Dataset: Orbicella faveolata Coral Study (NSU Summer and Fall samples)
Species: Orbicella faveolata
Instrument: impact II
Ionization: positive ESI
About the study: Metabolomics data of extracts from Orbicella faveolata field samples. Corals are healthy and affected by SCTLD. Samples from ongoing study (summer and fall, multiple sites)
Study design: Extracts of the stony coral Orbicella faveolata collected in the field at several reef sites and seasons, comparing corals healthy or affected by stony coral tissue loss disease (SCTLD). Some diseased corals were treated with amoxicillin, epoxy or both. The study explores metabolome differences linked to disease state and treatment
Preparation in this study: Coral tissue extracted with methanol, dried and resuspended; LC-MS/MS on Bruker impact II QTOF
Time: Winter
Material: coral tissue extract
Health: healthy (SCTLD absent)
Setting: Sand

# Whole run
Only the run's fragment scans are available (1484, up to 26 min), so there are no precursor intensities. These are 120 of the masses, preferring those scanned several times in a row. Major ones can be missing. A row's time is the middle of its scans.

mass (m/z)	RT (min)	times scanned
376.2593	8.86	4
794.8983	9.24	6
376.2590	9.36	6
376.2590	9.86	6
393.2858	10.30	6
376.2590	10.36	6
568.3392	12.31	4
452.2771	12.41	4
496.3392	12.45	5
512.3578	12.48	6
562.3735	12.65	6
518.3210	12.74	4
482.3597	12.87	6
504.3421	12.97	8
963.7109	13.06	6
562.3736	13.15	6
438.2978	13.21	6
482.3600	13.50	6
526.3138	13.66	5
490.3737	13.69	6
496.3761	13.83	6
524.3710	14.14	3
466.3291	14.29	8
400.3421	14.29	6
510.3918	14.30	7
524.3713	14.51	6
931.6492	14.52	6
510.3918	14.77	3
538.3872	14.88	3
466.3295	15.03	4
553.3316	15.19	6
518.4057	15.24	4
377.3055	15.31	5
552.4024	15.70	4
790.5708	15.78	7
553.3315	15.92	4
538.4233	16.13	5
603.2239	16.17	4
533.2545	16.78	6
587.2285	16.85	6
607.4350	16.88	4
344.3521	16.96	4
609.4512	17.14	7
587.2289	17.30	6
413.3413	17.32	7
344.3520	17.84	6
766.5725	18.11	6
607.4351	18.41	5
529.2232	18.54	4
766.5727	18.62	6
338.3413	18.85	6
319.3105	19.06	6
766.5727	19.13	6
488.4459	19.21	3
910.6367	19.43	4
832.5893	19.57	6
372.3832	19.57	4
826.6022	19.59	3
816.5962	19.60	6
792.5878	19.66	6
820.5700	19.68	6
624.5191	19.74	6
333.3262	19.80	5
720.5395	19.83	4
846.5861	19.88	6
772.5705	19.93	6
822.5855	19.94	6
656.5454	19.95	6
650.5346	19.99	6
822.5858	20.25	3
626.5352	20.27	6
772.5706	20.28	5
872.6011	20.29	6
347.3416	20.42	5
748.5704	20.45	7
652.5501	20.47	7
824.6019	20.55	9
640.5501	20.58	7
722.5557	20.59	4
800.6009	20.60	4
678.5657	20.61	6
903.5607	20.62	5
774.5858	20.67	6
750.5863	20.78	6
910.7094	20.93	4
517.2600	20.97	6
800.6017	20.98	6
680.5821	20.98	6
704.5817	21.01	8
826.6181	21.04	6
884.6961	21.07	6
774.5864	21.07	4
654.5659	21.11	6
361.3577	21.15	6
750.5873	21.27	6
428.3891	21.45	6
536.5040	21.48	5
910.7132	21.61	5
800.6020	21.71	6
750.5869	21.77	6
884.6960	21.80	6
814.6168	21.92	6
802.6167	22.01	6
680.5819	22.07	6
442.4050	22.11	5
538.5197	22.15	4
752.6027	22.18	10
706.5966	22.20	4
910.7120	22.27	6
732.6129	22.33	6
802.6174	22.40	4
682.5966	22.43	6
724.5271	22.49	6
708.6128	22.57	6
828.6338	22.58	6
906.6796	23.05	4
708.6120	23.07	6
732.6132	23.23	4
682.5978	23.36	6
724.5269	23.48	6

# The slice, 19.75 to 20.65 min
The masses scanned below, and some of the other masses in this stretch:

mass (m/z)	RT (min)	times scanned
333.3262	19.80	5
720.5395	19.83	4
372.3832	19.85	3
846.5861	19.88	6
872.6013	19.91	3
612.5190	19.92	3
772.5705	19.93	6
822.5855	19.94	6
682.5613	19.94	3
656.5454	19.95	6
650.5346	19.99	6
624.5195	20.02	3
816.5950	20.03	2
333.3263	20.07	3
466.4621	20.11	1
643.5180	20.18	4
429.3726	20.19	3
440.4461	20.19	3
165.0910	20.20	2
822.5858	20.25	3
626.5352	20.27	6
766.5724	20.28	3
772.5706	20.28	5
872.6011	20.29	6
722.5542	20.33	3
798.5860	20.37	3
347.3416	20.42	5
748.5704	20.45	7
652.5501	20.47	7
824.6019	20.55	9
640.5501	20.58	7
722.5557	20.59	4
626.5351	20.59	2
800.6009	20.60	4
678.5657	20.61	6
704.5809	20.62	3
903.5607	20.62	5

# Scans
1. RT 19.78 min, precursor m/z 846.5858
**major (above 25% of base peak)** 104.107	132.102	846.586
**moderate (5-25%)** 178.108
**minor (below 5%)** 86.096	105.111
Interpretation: Best ion formula, uncertain: C52H80NO8+.
Fragment ions: 104.107 C5H14NO+; 132.102 C6H14NO2+; 178.108 C7H16NO4+; 846.586 C52H80NO8+ precursor

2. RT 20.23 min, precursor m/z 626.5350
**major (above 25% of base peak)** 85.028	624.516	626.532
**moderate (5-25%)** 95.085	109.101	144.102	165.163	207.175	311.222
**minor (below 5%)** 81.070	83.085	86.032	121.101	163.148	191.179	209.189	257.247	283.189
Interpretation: Low-mass fragments fit 144.102 C7H14NO2+, 109.101 C8H13+, 95.085 C7H11+, 85.028 C4H5O2+. Formula: undetermined. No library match.

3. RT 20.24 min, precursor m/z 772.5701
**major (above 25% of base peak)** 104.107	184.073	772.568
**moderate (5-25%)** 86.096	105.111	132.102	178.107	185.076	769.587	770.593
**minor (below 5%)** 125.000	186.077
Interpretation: Low-mass fragments fit 104.107 C5H14NO+, 86.096 C5H12N+. Commonly read as 104.107 (choline), though other structures fit. Formula: undetermined. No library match.

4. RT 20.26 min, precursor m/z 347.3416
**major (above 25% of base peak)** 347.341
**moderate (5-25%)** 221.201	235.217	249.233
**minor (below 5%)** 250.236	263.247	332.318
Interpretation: Best ion formula, uncertain: C23H43N2+. Confidence 0.71.
Fragment ions: 221.201 C14H25N2+; 235.217 C15H27N2+; 249.233 C16H29N2+; 347.341 C23H43N2+ precursor

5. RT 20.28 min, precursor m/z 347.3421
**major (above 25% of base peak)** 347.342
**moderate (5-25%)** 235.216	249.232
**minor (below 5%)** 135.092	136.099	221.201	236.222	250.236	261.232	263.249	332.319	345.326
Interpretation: Best ion formula, uncertain: C23H43N2+. Confidence 0.71.
Fragment ions: 135.092 C8H11N2+; 136.099 C8H12N2+•; 221.201 C14H25N2+; 235.216 C15H27N2+; 249.232 C16H29N2+; 261.232 C17H29N2+; 263.249 C17H31N2+; 332.319 C22H40N2+•; 347.342 C23H43N2+ precursor

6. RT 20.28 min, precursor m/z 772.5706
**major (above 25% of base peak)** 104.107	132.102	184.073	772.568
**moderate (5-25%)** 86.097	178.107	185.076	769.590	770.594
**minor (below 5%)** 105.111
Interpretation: Low-mass fragments fit 104.107 C5H14NO+, 86.097 C5H12N+. Commonly read as 104.107 (choline), though other structures fit. Formula: undetermined. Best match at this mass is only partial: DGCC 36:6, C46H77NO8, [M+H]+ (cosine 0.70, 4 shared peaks).

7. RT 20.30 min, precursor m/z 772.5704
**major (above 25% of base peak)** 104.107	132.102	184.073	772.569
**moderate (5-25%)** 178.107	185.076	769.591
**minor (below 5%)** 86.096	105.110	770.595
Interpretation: Low-mass fragments fit 104.107 C5H14NO+. Commonly read as 104.107 (choline), though other structures fit. Formula: undetermined. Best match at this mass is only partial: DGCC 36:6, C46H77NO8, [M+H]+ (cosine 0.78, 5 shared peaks).

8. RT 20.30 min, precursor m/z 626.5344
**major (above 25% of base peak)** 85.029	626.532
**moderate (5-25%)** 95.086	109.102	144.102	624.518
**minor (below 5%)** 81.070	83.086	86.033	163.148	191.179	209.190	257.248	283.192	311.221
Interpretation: Tentative formulas, best first: C37H72NO6+, score 0.61. Assuming C37H72NO6+: fragments: 283.192 C16H27O4+, 109.102 C8H13+, 95.086 C7H11+, 85.029 C4H5O2+, 83.086 C6H11+, 81.070 C6H9+. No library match.

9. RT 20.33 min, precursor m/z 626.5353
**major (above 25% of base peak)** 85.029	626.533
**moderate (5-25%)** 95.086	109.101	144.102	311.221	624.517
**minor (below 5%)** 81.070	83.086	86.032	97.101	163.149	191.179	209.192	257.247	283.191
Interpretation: Tentative formulas, best first: C37H72NO6+, score 0.77. Assuming C37H72NO6+: fragments: 311.221 C18H31O4+, 283.191 C16H27O4+, 109.101 C8H13+, 95.086 C7H11+, 85.029 C4H5O2+. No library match.

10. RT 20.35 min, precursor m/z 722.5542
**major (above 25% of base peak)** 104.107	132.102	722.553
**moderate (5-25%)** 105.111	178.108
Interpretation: Tentative formulas, best first: C42H76NO8+, score 0.62; C40H77NNaO8+, score 0.20. The first would be C42H75NO8 as [M+H]+. Assuming C42H76NO8+: peaks explained: 178.108 C7H16NO4+, 132.102 C6H14NO2+, 104.107 C5H14NO+. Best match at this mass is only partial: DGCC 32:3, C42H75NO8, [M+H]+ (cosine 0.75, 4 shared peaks).

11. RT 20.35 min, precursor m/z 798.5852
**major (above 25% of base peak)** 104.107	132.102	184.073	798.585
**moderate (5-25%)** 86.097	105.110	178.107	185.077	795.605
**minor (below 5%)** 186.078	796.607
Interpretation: Low-mass fragments fit 104.107 C5H14NO+, 86.097 C5H12N+. Commonly read as 104.107 (choline), though other structures fit. Formula: undetermined. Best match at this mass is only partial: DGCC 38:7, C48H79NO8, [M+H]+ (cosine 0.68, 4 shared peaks).

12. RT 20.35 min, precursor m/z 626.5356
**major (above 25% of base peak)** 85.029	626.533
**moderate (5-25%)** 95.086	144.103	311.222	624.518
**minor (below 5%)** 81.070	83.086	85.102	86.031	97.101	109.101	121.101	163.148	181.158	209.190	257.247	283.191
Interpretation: Tentative formulas, best first: C37H72NO6+, score 0.86. Assuming C37H72NO6+: assigned ions: 311.222 C18H31O4+, 257.247 C16H33O2+, 109.101 C8H13+, 95.086 C7H11+, 85.029 C4H5O2+, 83.086 C6H11+. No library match.

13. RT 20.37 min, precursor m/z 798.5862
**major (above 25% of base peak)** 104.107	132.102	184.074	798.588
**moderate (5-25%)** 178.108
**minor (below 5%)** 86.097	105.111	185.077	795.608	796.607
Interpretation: Low-mass fragments fit 132.102 C6H14NO2+, 104.107 C5H14NO+, 86.097 C5H12N+. Commonly read as 104.107 (choline), though other structures fit. Formula: undetermined. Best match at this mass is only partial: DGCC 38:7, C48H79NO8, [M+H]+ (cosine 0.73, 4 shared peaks).

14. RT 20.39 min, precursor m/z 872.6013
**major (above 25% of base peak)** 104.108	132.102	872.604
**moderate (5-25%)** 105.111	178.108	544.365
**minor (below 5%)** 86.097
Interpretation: Best ion formula, uncertain: C54H82NO8+.
Fragment ions: 86.097 C5H12N+; 104.108 C5H14NO+; 132.102 C6H14NO2+; 178.108 C7H16NO4+; 544.365 C32H50NO6+; 872.604 C54H82NO8+ precursor

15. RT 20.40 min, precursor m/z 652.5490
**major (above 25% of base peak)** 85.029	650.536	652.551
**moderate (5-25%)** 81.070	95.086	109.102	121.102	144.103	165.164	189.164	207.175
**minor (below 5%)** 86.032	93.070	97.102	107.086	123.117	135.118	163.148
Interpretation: Likely formula C39H74NO6 ([M]+, ion C39H74NO6+). Confidence 0.80.
Fragment ions: 81.070 C6H9+; 85.029 C4H5O2+; 93.070 C7H9+; 95.086 C7H11+; 97.102 C7H13+; 107.086 C8H11+; 109.102 C8H13+; 121.102 C9H13+; 123.117 C9H15+; 135.118 C10H15+; 144.103 C7H14NO2+; 163.148 C12H19+; 165.164 C12H21+; 189.164 C14H21+; 207.175 C14H23O+; 652.551 C39H74NO6+ precursor

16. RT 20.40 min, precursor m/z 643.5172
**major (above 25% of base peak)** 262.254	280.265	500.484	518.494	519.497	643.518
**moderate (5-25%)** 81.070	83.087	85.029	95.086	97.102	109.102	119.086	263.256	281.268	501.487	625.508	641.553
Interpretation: Likely formula C36H71N2O5P ([M+H]+, ion C36H72N2O5P+). Confidence 0.70.
Structure candidates for C36H71N2O5P [M+H]+, most likely first: CCCCCCCCCC=CCCC=CC(O)C(COP(=O)(O)CCN)NC(=O)CCCCCCCCCCCCCCC (56%); other (44%)
Fragment ions: 81.070 C6H9+; 83.087 C6H11+; 85.029 C4H5O2+; 95.086 C7H11+; 97.102 C7H13+; 109.102 C8H13+; 119.086 C9H11+; 262.254 C18H32N+; 280.265 C18H34NO+; 500.484 C34H62NO+; 518.494 C34H64NO2+; 625.508 C36H70N2O4P+; 643.518 C36H72N2O5P+ precursor

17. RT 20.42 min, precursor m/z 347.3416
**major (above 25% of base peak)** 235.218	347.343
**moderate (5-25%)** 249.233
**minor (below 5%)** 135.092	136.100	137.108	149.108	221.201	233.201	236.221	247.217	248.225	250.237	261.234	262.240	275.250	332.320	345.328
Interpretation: Best ion formula, uncertain: C23H43N2+. Confidence 0.71.
Fragment ions: 135.092 C8H11N2+; 136.100 C8H12N2+•; 137.108 C8H13N2+; 149.108 C9H13N2+; 221.201 C14H25N2+; 233.201 C15H25N2+; 235.218 C15H27N2+; 247.217 C16H27N2+; 249.233 C16H29N2+; 261.234 C17H29N2+; 275.250 C18H31N2+; 332.320 C22H40N2+•; 347.343 C23H43N2+ precursor

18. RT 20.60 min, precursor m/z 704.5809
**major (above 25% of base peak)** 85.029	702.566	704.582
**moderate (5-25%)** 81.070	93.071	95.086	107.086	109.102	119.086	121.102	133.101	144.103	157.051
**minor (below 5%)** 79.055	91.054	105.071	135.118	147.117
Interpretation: Precursor ion composition C43H78NO6+; no structure assigned.
Fragment ions: 79.055 C6H7+; 81.070 C6H9+; 85.029 C4H5O2+; 91.054 C7H7+; 93.071 C7H9+; 95.086 C7H11+; 105.071 C8H9+; 107.086 C8H11+; 109.102 C8H13+; 119.086 C9H11+; 121.102 C9H13+; 133.101 C10H13+; 135.118 C10H15+; 147.117 C11H15+; 157.051 C7H9O4+; 704.582 C43H78NO6+ precursor

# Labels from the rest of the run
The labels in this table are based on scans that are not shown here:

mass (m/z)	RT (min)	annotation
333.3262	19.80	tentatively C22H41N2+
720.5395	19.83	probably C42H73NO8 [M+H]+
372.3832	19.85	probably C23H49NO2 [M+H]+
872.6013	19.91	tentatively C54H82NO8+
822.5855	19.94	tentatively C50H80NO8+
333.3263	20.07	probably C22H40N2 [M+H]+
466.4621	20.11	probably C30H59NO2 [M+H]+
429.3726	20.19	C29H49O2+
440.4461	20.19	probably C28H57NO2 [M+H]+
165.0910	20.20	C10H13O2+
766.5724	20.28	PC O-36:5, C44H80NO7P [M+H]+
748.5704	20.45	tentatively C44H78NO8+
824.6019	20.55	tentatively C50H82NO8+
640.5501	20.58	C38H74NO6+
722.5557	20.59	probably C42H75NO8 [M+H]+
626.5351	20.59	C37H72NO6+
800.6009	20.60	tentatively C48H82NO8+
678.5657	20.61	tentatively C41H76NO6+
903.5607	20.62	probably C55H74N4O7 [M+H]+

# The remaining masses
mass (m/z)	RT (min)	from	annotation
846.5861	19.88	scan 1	tentatively C52H80NO8+
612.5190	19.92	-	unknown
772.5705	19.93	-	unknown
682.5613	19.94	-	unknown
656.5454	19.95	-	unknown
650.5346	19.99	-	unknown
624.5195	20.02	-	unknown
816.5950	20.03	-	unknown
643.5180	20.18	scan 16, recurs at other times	probably C36H71N2O5P [M+H]+ (perhaps background, or a peak's tail)
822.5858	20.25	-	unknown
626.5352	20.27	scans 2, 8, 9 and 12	unknown
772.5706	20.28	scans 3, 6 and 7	unknown
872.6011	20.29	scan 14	tentatively C54H82NO8+
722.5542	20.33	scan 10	unknown
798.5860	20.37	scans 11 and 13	unknown
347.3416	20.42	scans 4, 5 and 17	tentatively C23H43N2+
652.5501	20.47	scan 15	probably C39H74NO6 [M]+
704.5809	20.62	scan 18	C43H78NO6+